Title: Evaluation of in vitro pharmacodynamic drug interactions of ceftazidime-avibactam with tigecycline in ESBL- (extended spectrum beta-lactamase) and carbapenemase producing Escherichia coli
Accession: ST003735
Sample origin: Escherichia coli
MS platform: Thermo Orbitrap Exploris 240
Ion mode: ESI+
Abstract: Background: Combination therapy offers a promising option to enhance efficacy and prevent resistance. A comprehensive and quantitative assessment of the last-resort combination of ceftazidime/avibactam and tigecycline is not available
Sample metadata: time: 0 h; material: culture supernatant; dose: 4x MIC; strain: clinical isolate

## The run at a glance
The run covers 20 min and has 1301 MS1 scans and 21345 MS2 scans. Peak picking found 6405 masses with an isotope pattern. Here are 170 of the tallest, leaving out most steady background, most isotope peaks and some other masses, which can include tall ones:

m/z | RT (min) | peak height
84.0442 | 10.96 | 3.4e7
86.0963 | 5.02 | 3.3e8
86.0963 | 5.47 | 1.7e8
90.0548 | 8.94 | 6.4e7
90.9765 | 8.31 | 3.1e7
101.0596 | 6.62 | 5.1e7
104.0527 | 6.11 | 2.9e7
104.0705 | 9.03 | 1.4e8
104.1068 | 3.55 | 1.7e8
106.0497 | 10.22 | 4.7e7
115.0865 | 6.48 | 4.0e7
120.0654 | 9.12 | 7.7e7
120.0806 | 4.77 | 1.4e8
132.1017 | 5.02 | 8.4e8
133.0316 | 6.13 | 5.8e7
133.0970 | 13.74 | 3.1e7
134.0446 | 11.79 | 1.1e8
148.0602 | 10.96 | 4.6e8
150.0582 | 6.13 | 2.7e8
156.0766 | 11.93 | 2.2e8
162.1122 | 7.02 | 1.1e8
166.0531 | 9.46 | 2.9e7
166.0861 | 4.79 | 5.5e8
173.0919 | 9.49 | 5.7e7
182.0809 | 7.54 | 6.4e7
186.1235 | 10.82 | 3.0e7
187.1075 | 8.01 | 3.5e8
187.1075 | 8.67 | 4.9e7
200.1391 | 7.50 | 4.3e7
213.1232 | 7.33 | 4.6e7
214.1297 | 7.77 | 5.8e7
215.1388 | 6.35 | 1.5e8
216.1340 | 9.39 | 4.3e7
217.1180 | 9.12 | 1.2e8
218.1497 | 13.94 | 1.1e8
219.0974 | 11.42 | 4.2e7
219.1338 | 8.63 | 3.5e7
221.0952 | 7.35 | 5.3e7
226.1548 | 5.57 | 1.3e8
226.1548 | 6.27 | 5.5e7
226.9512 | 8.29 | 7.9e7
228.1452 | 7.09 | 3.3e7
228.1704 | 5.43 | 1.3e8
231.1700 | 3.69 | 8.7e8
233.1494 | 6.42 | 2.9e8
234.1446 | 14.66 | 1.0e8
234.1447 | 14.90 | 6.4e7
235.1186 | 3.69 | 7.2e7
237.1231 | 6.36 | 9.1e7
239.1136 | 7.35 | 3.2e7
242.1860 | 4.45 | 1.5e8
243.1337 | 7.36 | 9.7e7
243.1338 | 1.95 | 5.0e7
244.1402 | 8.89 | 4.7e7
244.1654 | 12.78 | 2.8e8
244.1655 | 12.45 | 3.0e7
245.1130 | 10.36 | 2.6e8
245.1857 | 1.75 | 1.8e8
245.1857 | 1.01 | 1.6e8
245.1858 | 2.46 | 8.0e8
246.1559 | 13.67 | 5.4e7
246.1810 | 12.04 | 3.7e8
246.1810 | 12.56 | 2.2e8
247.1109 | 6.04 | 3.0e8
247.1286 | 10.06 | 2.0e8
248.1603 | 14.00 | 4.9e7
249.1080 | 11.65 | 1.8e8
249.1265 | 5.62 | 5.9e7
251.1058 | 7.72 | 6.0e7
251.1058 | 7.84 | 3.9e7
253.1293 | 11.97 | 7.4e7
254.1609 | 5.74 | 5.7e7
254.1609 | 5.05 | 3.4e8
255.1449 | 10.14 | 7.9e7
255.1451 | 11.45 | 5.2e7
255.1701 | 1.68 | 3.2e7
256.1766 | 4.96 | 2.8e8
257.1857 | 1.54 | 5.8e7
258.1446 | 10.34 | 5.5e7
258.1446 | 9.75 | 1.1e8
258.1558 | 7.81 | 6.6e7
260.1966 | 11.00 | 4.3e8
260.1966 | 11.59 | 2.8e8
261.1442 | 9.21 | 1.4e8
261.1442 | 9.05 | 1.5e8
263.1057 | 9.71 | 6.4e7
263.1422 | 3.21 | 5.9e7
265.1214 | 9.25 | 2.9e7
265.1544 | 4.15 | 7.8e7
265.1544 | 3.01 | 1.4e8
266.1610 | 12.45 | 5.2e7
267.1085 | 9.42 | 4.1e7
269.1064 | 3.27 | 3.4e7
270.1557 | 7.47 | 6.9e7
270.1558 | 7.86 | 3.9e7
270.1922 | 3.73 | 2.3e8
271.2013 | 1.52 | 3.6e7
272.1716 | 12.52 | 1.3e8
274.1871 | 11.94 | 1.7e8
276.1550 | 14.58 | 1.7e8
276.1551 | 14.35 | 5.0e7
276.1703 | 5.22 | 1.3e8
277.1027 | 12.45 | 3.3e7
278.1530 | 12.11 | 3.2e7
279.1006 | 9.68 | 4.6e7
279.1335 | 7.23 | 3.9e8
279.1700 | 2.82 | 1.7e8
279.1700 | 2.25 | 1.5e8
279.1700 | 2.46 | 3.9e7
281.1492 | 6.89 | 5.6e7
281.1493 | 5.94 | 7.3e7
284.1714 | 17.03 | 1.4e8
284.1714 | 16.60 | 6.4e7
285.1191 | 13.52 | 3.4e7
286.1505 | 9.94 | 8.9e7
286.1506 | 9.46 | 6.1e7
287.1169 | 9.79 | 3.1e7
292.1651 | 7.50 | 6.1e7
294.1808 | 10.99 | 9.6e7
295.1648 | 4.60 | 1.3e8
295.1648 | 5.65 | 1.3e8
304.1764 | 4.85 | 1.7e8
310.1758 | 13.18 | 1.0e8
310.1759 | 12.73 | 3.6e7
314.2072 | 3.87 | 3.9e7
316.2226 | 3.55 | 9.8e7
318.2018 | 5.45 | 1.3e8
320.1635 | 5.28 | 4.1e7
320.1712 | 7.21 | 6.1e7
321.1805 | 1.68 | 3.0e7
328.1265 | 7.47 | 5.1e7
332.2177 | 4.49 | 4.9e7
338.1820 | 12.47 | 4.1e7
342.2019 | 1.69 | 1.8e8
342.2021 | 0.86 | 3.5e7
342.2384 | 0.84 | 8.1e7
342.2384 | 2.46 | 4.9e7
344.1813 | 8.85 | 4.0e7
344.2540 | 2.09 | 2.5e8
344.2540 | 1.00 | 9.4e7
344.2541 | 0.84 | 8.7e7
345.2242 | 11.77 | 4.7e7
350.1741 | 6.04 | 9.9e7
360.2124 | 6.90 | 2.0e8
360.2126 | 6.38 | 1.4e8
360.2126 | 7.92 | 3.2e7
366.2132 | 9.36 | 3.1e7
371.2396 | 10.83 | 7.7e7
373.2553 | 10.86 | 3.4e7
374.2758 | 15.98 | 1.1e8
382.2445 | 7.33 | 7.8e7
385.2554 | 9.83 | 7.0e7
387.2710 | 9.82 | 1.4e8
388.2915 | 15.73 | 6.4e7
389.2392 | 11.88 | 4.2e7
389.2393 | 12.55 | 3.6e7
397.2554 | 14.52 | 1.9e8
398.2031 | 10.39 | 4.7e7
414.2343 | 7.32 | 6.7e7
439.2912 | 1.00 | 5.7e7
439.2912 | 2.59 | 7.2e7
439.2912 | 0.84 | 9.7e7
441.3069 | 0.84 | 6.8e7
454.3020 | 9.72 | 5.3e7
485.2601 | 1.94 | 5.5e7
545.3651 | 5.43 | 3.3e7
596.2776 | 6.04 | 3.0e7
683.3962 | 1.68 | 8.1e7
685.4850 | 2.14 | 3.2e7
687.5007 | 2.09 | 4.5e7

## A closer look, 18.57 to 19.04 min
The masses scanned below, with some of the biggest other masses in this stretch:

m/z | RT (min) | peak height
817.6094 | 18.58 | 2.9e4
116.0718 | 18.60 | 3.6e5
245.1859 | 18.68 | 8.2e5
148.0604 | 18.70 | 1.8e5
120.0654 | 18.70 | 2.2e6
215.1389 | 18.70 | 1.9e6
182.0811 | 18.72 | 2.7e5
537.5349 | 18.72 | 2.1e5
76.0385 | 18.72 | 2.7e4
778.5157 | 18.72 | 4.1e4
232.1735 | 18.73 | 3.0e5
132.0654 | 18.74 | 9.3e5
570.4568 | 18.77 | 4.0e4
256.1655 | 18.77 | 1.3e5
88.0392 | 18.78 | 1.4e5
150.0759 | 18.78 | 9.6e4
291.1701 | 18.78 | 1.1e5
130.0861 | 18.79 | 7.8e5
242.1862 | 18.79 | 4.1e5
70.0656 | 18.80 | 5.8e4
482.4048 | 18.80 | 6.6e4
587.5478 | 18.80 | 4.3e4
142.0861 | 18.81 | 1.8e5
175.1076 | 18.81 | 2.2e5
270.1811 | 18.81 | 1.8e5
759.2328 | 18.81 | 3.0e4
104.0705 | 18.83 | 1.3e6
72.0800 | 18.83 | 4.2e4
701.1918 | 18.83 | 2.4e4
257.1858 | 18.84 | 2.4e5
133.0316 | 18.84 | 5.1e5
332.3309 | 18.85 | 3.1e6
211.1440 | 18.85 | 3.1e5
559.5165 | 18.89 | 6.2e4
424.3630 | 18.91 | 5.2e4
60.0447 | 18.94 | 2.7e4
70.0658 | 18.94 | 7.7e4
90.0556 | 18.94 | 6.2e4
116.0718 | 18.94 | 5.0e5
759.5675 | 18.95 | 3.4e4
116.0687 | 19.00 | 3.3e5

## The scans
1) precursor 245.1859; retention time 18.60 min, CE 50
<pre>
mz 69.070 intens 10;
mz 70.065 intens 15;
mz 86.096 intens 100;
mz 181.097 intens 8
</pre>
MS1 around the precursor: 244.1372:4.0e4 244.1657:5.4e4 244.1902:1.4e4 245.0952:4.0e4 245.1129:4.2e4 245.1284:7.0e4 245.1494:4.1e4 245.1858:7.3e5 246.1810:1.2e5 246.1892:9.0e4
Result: Tentatively H-Leu-Ile-OH, CCC(C)C(NC(=O)C(N)CC(C)C)C(=O)O or a related isomer (C12H24N2O3, [M+H]+).
Peaks:
  86.096 = C5H12N+ (C7H13NO3 lost)
  70.065 = C4H8N+ (C8H17NO3 lost)
  69.070 = C5H9+ (C7H16N2O3 lost)

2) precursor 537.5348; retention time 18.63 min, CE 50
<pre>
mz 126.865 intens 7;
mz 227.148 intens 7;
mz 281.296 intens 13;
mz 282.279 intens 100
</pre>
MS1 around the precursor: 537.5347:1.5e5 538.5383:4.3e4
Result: Tentatively N-[2-(hexadecanoylamino)ethyl]hexadecanamide, CCCCCCCCCCCCCCCC(=O)NCCNC(=O)CCCCCCCCCCCCCCC or a related isomer (C34H68N2O2, [M+H]+). Likely class: Fatty Acyls.
Peaks:
  282.279 = C18H36NO+
  281.296 = C18H37N2+

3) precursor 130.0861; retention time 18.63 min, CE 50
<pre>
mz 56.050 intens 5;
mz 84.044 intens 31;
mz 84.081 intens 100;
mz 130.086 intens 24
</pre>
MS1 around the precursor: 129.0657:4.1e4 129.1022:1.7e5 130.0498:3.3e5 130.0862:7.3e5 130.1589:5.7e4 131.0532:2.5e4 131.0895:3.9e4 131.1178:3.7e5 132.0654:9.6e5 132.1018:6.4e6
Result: Tentatively Pipecolic acid, O=C(O)C1CCCCN1 (C6H11NO2, [M+H]+). Likely class: Carboxylic acids and derivatives.
Peaks:
  130.086 = C6H12NO2+ (precursor)
  84.081 = C5H10N+ (CH2O2 lost)
  84.044 = C4H6NO+ (C2H6O lost)
  56.050 = C3H6N+ (C3H6O2 lost)
Chance of each structure for C6H11NO2 [M+H]+:
  Pipecolic acid, O=C(O)C1CCCCN1, p=0.70
  something else, p=0.30

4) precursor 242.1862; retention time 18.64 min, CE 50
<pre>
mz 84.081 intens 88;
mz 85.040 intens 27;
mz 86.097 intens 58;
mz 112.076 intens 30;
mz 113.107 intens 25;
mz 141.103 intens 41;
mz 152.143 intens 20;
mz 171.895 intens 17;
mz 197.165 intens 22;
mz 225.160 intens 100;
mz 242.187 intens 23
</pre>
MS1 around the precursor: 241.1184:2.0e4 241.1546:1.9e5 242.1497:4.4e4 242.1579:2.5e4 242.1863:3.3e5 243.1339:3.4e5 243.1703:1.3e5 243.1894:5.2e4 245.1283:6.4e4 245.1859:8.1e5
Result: Likely formula C12H23N3O2 ([M+H]+, ion C12H24N3O2+).
Peaks:
  242.187 = C12H24N3O2+ (precursor)
  225.160 = C12H21N2O2+ (NH3 lost)
  197.165 = C11H21N2O+ (CH3NO lost)
  152.143 = C10H18N+ (C2H6N2O2 lost)
  141.103 = C7H13N2O+ (C5H11NO lost)
  113.107 = C6H13N2+ (C6H11NO2 lost)
  112.076 = C6H10NO+ (C6H14N2O lost)
  86.097 = C5H12N+ (C7H12N2O2 lost)
  85.040 = C3H5N2O+ (C9H19NO lost)
  84.081 = C5H10N+ (C7H14N2O2 lost)
Chance of each structure for C12H23N3O2 [M+H]+:
  3-(4-aminobutyl)-6-(2-methylpropyl)piperazine-2,5-dione, CC(C)CC1NC(=O)C(CCCCN)NC1=O, p=0.34
  3-(4-aminobutyl)-6-[(2S)-butan-2-yl]piperazine-2,5-dione, CCC(C)C1NC(=O)C(CCCCN)NC1=O (in silico), p=0.12
  something else, p=0.54

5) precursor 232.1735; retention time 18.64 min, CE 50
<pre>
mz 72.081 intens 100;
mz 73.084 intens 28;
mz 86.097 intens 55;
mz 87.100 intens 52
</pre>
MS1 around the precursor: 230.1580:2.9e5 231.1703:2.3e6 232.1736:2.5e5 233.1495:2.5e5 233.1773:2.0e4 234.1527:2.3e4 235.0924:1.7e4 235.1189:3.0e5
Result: Tentatively ValylIsoleucine, CCC(C)C(NC(=O)C(N)C(C)C)C(=O)O or a related isomer (C11H22N2O3, [M+H]+). Likely class: Carboxylic acids and derivatives. What was isolated is the M+1 isotope of that ion.

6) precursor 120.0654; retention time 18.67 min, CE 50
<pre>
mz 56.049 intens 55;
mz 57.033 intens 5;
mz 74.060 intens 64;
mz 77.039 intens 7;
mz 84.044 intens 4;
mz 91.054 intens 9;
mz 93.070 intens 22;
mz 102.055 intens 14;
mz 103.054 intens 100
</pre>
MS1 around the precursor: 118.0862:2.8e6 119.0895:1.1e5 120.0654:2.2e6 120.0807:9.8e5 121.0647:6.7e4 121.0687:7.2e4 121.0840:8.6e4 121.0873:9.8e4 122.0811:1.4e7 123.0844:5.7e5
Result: Ion formula C4H10NO3+; adduct and structure open. Likely class: Carboxylic acids and derivatives.
Peaks:
  102.055 = C4H8NO2+ (H2O lost)
  84.044 = C4H6NO+ (2 H2O lost)
  74.060 = C3H8NO+ (CH2O2 lost)
  57.033 = C3H5O+ (CH5NO2 lost)
  56.049 = C3H6N+ (CH2O2 + H2O lost)

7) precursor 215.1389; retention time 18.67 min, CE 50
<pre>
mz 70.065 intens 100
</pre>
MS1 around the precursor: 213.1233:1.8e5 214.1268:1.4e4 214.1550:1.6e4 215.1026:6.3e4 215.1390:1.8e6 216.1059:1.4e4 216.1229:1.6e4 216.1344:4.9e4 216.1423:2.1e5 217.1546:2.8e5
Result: [M+H]+ of C10H18N2O3; probably H-Pro-Val-OH, CC(C)C(NC(=O)C1CCCN1)C(=O)O or a near isomer.
Peaks:
  70.065 = C4H8N+ (C6H11NO3 lost)

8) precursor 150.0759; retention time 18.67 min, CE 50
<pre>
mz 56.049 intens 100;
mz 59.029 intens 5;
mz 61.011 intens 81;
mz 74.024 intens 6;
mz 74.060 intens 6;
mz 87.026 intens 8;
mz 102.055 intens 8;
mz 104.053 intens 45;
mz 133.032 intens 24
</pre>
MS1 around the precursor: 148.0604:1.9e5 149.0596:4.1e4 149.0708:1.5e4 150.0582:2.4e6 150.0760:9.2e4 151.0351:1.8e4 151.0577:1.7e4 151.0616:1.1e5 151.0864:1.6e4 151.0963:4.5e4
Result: Likely formula C5H11NO4 ([M+H]+, ion C5H12NO4+). Some main peaks are unassigned, so the spectrum may be mixed. The spectrum may be mixed.

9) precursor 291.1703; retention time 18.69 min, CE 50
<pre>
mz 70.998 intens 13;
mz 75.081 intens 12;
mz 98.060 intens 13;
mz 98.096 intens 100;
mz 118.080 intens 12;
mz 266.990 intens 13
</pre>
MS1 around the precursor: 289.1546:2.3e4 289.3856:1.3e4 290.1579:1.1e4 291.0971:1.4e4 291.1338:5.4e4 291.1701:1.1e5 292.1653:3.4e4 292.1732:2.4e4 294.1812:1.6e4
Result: Likely formula C16H22N2O3 ([M+H]+, ion C16H23N2O3+).
Peaks:
  98.096 = C6H12N+ (C10H11NO3 lost)
  98.060 = C5H8NO+ (C11H15NO2 lost)
  75.081 = C4H11O+
Chance of each structure for C16H22N2O3 [M+H]+:
  ethyl piperidinoacetylaminobenzoate, CCOC(=O)c1ccc(NC(=O)CN2CCCCC2)cc1, p=0.49
  something else, p=0.51

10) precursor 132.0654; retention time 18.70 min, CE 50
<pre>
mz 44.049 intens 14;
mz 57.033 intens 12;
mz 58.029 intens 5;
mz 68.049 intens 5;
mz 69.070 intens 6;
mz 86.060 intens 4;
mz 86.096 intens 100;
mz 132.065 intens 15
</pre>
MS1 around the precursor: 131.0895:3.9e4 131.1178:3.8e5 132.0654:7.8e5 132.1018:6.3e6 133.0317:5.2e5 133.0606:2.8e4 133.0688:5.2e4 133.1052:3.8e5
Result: Ion formula C5H10NO3+; adduct and structure open. Some main peaks are unassigned, so the spectrum may be mixed. The spectrum may be mixed.

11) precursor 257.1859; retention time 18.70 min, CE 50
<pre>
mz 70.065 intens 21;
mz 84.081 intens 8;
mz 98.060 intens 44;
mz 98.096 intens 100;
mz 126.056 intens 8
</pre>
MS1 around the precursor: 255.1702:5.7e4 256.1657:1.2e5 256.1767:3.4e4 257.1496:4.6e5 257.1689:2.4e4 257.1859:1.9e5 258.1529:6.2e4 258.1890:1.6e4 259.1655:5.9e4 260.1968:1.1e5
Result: Ion formula probably C13H25N2O3+. The spectrum may be mixed.
Peaks:
  126.056 = C6H8NO2+ (C7H17NO lost)
  98.096 = C6H12N+ (C7H13NO3 lost)
  98.060 = C5H8NO+ (C8H17NO2 lost)
  84.081 = C5H10N+ (C8H15NO3 lost)
  70.065 = C4H8N+ (C9H17NO3 lost)

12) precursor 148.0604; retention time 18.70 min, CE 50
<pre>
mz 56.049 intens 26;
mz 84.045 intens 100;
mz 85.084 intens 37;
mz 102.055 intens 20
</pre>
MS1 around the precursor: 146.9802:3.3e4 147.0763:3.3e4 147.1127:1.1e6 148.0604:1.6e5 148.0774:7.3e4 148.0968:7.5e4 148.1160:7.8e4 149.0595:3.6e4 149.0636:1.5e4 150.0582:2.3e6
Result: Tentatively glutamic acid, NC(CCC(=O)O)C(=O)O (C5H9NO4, [M+H]+). Likely class: Carboxylic acids and derivatives. The spectrum may be mixed.
Peaks:
  102.055 = C4H8NO2+ (CH2O2 lost)
  84.045 = C4H6NO+ (CH2O2 + H2O lost)
  56.049 = C3H6N+ (C2H4O4 lost)
Chance of each structure for C5H9NO4 [M+H]+:
  glutamic acid, NC(CCC(=O)O)C(=O)O, p=0.63
  something else, p=0.37

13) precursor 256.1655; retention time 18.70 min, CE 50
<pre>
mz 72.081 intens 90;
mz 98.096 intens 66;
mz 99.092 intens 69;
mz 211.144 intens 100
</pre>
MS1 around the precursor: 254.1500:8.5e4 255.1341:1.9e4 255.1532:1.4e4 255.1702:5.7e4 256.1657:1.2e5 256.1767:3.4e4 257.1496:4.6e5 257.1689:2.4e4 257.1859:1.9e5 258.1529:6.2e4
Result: Ion formula C12H22N3O3+; adduct and structure open. Likely class: Carboxylic acids and derivatives. A better scan would help confirm this.
Peaks:
  211.144 = C11H19N2O2+ (CH3NO lost)
  99.092 = C5H11N2+ (C7H11NO3 lost)
  98.096 = C6H12N+ (C6H10N2O3 lost)
  72.081 = C4H10N+ (C8H12N2O3 lost)

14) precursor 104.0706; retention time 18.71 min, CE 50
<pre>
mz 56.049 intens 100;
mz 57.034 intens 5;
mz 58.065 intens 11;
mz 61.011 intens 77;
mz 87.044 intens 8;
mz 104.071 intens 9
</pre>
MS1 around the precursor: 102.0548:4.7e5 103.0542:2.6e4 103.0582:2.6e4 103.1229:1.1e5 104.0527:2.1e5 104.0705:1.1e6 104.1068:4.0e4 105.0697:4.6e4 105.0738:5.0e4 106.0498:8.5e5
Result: Likely formula C4H9NO2 ([M+H]+, ion C4H10NO2+).
Peaks:
  104.071 = C4H10NO2+ (precursor)
  87.044 = C4H7O2+ (NH3 lost)
  58.065 = C3H8N+ (CH2O2 lost)
  57.034 = C3H5O+ (CH5NO lost)
  56.049 = C3H6N+ (CH4O2 lost)
Chance of each structure for C4H9NO2 [M+H]+:
  (3-aminooxetan-3-yl)methanol, NC1(CO)COC1, p=0.11
  something else, p=0.89

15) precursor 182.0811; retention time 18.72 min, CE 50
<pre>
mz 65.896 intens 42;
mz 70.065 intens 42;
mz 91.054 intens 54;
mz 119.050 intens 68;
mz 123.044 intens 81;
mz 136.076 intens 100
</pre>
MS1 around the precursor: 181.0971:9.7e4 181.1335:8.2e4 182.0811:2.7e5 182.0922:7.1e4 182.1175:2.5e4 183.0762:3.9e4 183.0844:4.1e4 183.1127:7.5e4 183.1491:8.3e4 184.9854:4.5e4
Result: [M+H]+ of C9H11NO3, probably Tyrosine, NC(Cc1ccc(O)cc1)C(=O)O. Likely class: Carboxylic acids and derivatives.
Peaks:
  136.076 = C8H10NO+ tyrosine immonium
  123.044 = C7H7O2+ (C2H5NO lost)
  119.050 = C8H7O+ (CH5NO2 lost)
  91.054 = C7H7+ benzyl/tropylium
  70.065 = C4H8N+ (C5H4O3 lost)
Chance of each structure for C9H11NO3 [M+H]+:
  Tyrosine, NC(Cc1ccc(O)cc1)C(=O)O, p=0.89
  something else, p=0.11

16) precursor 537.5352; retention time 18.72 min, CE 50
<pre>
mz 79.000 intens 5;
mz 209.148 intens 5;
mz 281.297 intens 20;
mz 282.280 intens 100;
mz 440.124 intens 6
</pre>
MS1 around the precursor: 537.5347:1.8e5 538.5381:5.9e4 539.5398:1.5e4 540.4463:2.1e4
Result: Likely formula C34H68N2O2 ([M+H]+, ion C34H69N2O2+). Likely class: Fatty Acyls.
Peaks:
  282.280 = C18H36NO+
Chance of each structure for C34H68N2O2 [M+H]+:
  N-[2-(hexadecanoylamino)ethyl]hexadecanamide, CCCCCCCCCCCCCCCC(=O)NCCNC(=O)CCCCCCCCCCCCCCC, p=0.47
  2-hexyl-N-[2-(2-hexyldecanoylamino)ethyl]decanamide, CCCCCCCCC(CCCCCC)C(=O)NCCNC(=O)C(CCCCCC)CCCCCCCC, p=0.07
  something else, p=0.46

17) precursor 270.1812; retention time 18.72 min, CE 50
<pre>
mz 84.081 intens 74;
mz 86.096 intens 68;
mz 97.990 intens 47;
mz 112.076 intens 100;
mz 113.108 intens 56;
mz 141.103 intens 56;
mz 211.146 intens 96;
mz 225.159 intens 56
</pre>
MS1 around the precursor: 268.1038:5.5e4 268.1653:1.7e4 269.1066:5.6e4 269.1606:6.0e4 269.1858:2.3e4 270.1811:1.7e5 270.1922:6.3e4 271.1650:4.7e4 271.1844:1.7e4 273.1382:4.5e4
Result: Ion formula probably C13H24N3O3+.
Peaks:
  225.159 = C12H21N2O2+ (CH3NO lost)
  141.103 = C7H13N2O+ (C6H11NO2 lost)
  112.076 = C6H10NO+ (C7H14N2O2 lost)
  86.096 = C5H12N+ (C8H12N2O3 lost)
  84.081 = C5H10N+ (C8H14N2O3 lost)

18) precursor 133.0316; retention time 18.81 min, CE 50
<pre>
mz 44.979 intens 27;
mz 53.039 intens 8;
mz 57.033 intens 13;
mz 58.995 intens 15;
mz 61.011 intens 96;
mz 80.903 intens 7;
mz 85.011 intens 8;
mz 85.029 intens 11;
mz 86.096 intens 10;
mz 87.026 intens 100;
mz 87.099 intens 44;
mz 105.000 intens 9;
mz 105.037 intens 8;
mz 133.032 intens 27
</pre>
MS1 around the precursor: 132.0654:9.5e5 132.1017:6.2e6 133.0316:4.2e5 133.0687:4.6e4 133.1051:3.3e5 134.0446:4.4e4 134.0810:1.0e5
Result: Losses from the precursor: CH2O2 to 87.026. Small ions: 85.029 C4H5O2+, 57.033 C3H5O+, 53.039 C4H5+. No formula scored well. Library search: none. The spectrum may be mixed.

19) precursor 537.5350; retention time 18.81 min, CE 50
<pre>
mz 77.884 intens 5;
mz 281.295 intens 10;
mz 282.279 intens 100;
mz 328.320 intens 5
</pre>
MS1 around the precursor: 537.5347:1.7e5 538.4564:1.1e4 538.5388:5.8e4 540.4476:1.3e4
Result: Tentatively N-[2-(hexadecanoylamino)ethyl]hexadecanamide, CCCCCCCCCCCCCCCC(=O)NCCNC(=O)CCCCCCCCCCCCCCC or a related isomer (C34H68N2O2, [M+H]+). Likely class: Fatty Acyls.
Peaks:
  328.320 = C20H42NO2+
  282.279 = C18H36NO+
  281.295 = C18H37N2+

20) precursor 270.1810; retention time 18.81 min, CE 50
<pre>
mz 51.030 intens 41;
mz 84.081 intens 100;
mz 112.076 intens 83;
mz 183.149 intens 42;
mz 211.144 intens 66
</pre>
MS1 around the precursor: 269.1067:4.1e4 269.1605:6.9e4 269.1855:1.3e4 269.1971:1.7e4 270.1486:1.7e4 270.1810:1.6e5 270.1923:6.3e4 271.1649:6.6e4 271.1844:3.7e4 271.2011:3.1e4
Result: Ion formula probably C13H24N3O3+.
Peaks:
  211.144 = C11H19N2O2+ (C2H5NO lost)
  183.149 = C10H19N2O+ (C3H5NO2 lost)
  112.076 = C6H10NO+ (C7H14N2O2 lost)
  84.081 = C5H10N+ (C8H14N2O3 lost)

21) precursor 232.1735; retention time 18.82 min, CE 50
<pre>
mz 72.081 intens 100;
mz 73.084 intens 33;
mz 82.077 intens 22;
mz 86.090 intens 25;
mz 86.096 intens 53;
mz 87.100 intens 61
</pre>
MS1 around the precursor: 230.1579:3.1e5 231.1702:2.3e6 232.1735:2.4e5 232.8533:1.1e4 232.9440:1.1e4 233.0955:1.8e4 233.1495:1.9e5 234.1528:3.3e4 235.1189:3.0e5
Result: Tentatively ValylIsoleucine, CCC(C)C(NC(=O)C(N)C(C)C)C(=O)O or a related isomer (C11H22N2O3, [M+H]+). Likely class: Carboxylic acids and derivatives. What was isolated is the M+1 isotope of that ion.

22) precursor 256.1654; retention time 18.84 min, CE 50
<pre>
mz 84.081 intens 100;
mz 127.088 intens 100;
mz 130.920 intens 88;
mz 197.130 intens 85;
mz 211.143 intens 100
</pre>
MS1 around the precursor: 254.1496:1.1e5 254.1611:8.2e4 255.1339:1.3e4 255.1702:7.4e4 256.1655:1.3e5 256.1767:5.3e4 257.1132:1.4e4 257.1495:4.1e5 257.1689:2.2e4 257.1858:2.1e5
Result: Ion formula C12H22N3O3+; adduct and structure open. A better scan would help confirm this.

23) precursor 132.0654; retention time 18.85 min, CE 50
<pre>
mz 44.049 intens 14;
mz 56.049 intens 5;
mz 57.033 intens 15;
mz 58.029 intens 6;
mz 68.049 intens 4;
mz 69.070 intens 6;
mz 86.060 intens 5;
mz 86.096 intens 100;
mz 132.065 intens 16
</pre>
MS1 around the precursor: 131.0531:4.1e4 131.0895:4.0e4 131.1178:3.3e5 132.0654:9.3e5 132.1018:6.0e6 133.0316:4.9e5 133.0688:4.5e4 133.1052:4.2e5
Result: Ion formula C5H10NO3+; adduct and structure open. Some main peaks are unassigned, so the spectrum may be mixed. The spectrum may be mixed.

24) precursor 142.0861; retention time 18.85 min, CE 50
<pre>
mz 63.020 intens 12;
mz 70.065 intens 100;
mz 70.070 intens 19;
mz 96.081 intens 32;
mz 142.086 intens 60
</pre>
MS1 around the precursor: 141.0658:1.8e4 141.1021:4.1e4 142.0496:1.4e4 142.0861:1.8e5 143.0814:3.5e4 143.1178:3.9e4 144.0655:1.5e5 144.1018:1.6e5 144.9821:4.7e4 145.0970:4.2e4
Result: Likely formula C7H11NO2 ([M+H]+, ion C7H12NO2+).
Peaks:
  142.086 = C7H12NO2+ (precursor)
  96.081 = C6H10N+ (CH2O2 lost)
  70.065 = C4H8N+ (C3H4O2 lost)

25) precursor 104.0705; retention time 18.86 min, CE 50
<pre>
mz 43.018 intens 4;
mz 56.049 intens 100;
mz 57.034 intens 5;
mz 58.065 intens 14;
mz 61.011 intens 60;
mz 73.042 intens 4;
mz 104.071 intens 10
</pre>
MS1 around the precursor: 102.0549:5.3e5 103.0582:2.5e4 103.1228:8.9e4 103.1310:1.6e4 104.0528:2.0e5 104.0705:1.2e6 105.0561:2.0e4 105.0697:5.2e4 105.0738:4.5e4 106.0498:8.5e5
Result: Likely formula C4H9NO2 ([M+H]+, ion C4H10NO2+).
Peaks:
  104.071 = C4H10NO2+ (precursor)
  58.065 = C3H8N+ (CH2O2 lost)
  57.034 = C3H5O+ (CH5NO lost)
  56.049 = C3H6N+ (CH4O2 lost)
  43.018 = C2H3O+ (C2H7NO lost)
Chance of each structure for C4H9NO2 [M+H]+:
  (3-aminooxetan-3-yl)methanol, NC1(CO)COC1, p=0.11
  something else, p=0.89

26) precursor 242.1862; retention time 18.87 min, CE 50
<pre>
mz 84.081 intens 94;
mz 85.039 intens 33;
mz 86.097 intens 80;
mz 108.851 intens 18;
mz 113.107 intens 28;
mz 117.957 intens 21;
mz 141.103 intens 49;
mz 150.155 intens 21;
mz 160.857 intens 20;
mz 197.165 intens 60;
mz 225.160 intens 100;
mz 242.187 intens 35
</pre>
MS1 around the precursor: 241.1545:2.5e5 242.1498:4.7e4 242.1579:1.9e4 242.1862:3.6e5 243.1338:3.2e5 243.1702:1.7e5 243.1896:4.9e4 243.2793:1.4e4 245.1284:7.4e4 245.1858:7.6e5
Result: Likely formula C12H23N3O2 ([M+H]+, ion C12H24N3O2+).
Peaks:
  242.187 = C12H24N3O2+ (precursor)
  225.160 = C12H21N2O2+ (NH3 lost)
  197.165 = C11H21N2O+ (CH3NO lost)
  141.103 = C7H13N2O+ (C5H11NO lost)
  113.107 = C6H13N2+ (C6H11NO2 lost)
  86.097 = C5H12N+ (C7H12N2O2 lost)
  85.039 = C3H5N2O+ (C9H19NO lost)
  84.081 = C5H10N+ (C7H14N2O2 lost)
Chance of each structure for C12H23N3O2 [M+H]+:
  3-(4-aminobutyl)-6-(2-methylpropyl)piperazine-2,5-dione, CC(C)CC1NC(=O)C(CCCCN)NC1=O, p=0.34
  3-(4-aminobutyl)-6-[(2S)-butan-2-yl]piperazine-2,5-dione, CCC(C)C1NC(=O)C(CCCCN)NC1=O (in silico), p=0.12
  something else, p=0.54

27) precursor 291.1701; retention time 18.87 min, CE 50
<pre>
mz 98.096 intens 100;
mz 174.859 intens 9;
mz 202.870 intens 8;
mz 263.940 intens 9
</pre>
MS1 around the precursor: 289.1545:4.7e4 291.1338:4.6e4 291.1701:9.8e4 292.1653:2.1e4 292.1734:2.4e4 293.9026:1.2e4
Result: Likely formula C16H22N2O3 ([M+H]+, ion C16H23N2O3+).
Peaks:
  98.096 = C6H12N+ (C10H11NO3 lost)
Chance of each structure for C16H22N2O3 [M+H]+:
  ethyl piperidinoacetylaminobenzoate, CCOC(=O)c1ccc(NC(=O)CN2CCCCC2)cc1, p=0.48
  something else, p=0.52

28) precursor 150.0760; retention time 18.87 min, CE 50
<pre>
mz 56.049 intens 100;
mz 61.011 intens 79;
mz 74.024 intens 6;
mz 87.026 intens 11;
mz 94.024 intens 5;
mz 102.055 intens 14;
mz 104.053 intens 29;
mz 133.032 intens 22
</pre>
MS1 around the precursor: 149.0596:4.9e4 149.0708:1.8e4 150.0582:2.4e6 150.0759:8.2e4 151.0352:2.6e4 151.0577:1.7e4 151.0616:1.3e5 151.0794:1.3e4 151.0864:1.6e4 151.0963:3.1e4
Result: Likely formula C5H11NO4 ([M+H]+, ion C5H12NO4+). Some main peaks are unassigned, so the spectrum may be mixed. The spectrum may be mixed.

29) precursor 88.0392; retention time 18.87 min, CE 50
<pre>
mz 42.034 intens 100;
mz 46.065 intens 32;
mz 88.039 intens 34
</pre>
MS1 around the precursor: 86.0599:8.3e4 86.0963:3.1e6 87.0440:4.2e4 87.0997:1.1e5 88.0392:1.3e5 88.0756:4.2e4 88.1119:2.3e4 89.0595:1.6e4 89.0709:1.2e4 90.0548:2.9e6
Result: Likely formula C3H5NO2 ([M+H]+, ion C3H6NO2+).
Peaks:
  88.039 = C3H6NO2+ (precursor)
  42.034 = C2H4N+ (CH2O2 lost)
Chance of each structure for C3H5NO2 [M+H]+:
  2-Oxazolidinone, O=C1NCCO1, p=0.13
  Dehydroalanine, C=C(N)C(=O)O, p=0.13
  aziridine-2-carboxylic acid, O=C(O)C1CN1, p=0.05
  something else, p=0.69

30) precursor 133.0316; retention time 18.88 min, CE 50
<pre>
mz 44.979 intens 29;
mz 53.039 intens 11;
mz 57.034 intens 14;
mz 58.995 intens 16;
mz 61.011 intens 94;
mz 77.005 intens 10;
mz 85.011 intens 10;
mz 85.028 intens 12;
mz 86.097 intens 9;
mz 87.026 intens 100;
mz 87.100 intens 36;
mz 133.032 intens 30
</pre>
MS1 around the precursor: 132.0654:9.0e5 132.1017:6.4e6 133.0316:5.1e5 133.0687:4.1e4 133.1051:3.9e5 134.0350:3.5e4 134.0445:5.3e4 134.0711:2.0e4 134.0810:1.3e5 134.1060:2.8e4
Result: Likely formula C5H8O2S ([M+H]+, ion C5H9O2S+).
Peaks:
  133.032 = C5H9O2S+ (precursor)
  87.026 = C4H7S+ (CH2O2 lost)
  85.028 = C4H5O2+ (CH4S lost)
  85.011 = C4H5S+ (CH4O2 lost)
  77.005 = C2H5OS+ (C3H4O lost)
  61.011 = C2H5S+ (C3H4O2 lost)
  58.995 = C2H3S+ (C3H6O2 lost)
  57.034 = C3H5O+ (C2H4OS lost)
  53.039 = C4H5+ (CH4O2S lost)
  44.979 = CHS+ (C4H8O2 lost)
Chance of each structure for C5H8O2S [M+H]+:
  3-methylsulfanyloxolan-2-one, CSC1CCOC1=O, p=0.19
  something else, p=0.81

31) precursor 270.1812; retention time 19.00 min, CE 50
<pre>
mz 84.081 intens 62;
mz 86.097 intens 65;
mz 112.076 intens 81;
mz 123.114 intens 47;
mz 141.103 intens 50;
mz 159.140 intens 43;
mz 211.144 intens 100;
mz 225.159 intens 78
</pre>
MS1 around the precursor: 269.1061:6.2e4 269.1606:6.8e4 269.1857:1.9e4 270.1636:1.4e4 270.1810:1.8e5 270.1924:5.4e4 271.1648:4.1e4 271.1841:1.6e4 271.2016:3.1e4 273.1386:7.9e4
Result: Ion formula C13H24N3O3+; adduct and structure open. Likely class: Carboxylic acids and derivatives.
Peaks:
  225.159 = C12H21N2O2+ (CH3NO lost)
  211.144 = C11H19N2O2+ (C2H5NO lost)
  141.103 = C7H13N2O+ (C6H11NO2 lost)
  112.076 = C6H10NO+ (C7H14N2O2 lost)
  86.097 = C5H12N+ (C8H12N2O3 lost)
  84.081 = C5H10N+ (C8H14N2O3 lost)

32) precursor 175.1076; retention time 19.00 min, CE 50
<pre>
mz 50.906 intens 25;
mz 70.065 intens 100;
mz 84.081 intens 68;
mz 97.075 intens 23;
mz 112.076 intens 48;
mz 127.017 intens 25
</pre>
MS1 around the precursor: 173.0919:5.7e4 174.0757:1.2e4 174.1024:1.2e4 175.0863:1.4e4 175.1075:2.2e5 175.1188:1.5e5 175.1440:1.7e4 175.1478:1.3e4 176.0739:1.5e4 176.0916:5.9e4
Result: Ion formula C7H15N2O3+; adduct and structure open.
Peaks:
  112.076 = C6H10NO+ (CH5NO2 lost)
  84.081 = C5H10N+ (C2H5NO3 lost)
  70.065 = C4H8N+ (C3H7NO3 lost)
Chance of each structure for C7H14N2O3 [M+H]+:
  N-epsilon-Formyl-L-lysine, NC(CCCCNC=O)C(=O)O, p=0.19
  something else, p=0.81

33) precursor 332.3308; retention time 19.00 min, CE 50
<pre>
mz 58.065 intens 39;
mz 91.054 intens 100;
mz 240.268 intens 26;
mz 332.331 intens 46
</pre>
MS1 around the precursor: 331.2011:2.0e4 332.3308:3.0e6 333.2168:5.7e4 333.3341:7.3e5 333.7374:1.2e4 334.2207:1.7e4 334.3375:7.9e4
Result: Benzyl-dimethyl-tetradecylammonium, CCCCCCCCCCCCCC[N+](C)(C)Cc1ccccc1 or a close isomer (C23H42N, [M]+).
Peaks:
  332.331 = C23H42N+ (precursor)
  240.268 = C16H34N+ (C7H8 lost)
  91.054 = C7H7+
  58.065 = C3H8N+

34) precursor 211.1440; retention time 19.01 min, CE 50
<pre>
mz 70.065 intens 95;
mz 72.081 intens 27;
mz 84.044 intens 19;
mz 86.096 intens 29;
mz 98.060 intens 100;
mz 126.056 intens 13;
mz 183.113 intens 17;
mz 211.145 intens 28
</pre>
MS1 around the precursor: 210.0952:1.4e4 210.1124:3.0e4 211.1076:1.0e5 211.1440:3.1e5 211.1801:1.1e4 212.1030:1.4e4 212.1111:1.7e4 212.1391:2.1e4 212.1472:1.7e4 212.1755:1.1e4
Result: Ion formula C11H19N2O2+; adduct and structure open.
Peaks:
  211.145 = C11H19N2O2+ (precursor)
  183.113 = C9H15N2O2+ (C2H4 lost)
  98.060 = C5H8NO+ (C6H11NO lost)
  86.096 = C5H12N+ (C6H7NO2 lost)
  84.044 = C4H6NO+ (C7H13NO lost)
  72.081 = C4H10N+ (C7H9NO2 lost)
  70.065 = C4H8N+ (C7H11NO2 lost)

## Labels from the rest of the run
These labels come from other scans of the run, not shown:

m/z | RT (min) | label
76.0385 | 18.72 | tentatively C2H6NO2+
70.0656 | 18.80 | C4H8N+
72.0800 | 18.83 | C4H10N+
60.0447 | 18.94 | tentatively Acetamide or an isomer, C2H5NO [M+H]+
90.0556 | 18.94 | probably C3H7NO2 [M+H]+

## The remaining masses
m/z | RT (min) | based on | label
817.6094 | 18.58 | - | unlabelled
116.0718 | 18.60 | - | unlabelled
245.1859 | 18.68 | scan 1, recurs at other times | tentatively H-Leu-Ile-OH or an isomer, C12H24N2O3 [M+H]+ (perhaps background, or a peak's tail)
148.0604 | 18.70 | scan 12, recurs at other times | tentatively glutamic acid, C5H9NO4 [M+H]+ (the spectrum may be mixed) (perhaps background, or a peak's tail)
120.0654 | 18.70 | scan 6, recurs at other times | C4H10NO3+ (perhaps background, or a peak's tail)
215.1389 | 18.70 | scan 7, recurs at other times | likely H-Pro-Val-OH or an isomer, C10H18N2O3 [M+H]+ (perhaps background, or a peak's tail)
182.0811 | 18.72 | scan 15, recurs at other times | likely Tyrosine, C9H11NO3 [M+H]+ (perhaps background, or a peak's tail)
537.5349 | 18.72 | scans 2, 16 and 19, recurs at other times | tentatively N-[2-(hexadecanoylamino)ethyl]hexadecanamide or an isomer, C34H68N2O2 [M+H]+, usually a lab contaminant (perhaps background, or a peak's tail)
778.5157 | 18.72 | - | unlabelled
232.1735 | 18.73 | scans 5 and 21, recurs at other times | perhaps an isotope peak of C11H23N2O3+ (perhaps background, or a peak's tail)
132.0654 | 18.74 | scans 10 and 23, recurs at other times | probably C5H10NO3+ (the spectrum may be mixed) (perhaps background, or a peak's tail)
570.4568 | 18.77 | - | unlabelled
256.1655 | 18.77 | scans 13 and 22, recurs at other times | probably C12H22N3O3+ (perhaps background, or a peak's tail)
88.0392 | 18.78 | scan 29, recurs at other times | probably C3H5NO2 [M+H]+ (perhaps background, or a peak's tail)
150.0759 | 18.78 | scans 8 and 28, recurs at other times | probably C5H11NO4 [M+H]+ (the spectrum may be mixed) (perhaps background, or a peak's tail)
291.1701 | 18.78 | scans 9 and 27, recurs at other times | probably C16H22N2O3 [M+H]+ (perhaps background, or a peak's tail)
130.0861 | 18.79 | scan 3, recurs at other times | tentatively Pipecolic acid, C6H11NO2 [M+H]+ (perhaps background, or a peak's tail)
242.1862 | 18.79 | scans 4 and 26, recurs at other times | probably C12H23N3O2 [M+H]+ (perhaps background, or a peak's tail)
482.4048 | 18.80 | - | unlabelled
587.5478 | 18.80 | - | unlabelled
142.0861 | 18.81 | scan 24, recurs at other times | probably C7H11NO2 [M+H]+ (perhaps background, or a peak's tail)
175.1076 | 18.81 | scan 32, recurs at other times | C7H15N2O3+ (perhaps background, or a peak's tail)
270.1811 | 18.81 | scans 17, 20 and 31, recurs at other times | tentatively C13H24N3O3+ (perhaps background, or a peak's tail)
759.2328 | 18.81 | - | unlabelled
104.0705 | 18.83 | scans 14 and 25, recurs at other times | probably C4H9NO2 [M+H]+ (perhaps background, or a peak's tail)
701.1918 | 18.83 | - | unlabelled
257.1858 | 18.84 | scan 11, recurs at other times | tentatively C13H25N2O3+ (the spectrum may be mixed) (perhaps background, or a peak's tail)
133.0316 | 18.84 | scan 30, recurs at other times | probably C5H8O2S [M+H]+ (perhaps background, or a peak's tail)
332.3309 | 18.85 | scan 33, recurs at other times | Benzyl-dimethyl-tetradecylammonium or an isomer, C23H42N [M]+, usually a lab contaminant (perhaps background, or a peak's tail)
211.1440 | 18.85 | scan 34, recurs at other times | C11H19N2O2+ (perhaps background, or a peak's tail)
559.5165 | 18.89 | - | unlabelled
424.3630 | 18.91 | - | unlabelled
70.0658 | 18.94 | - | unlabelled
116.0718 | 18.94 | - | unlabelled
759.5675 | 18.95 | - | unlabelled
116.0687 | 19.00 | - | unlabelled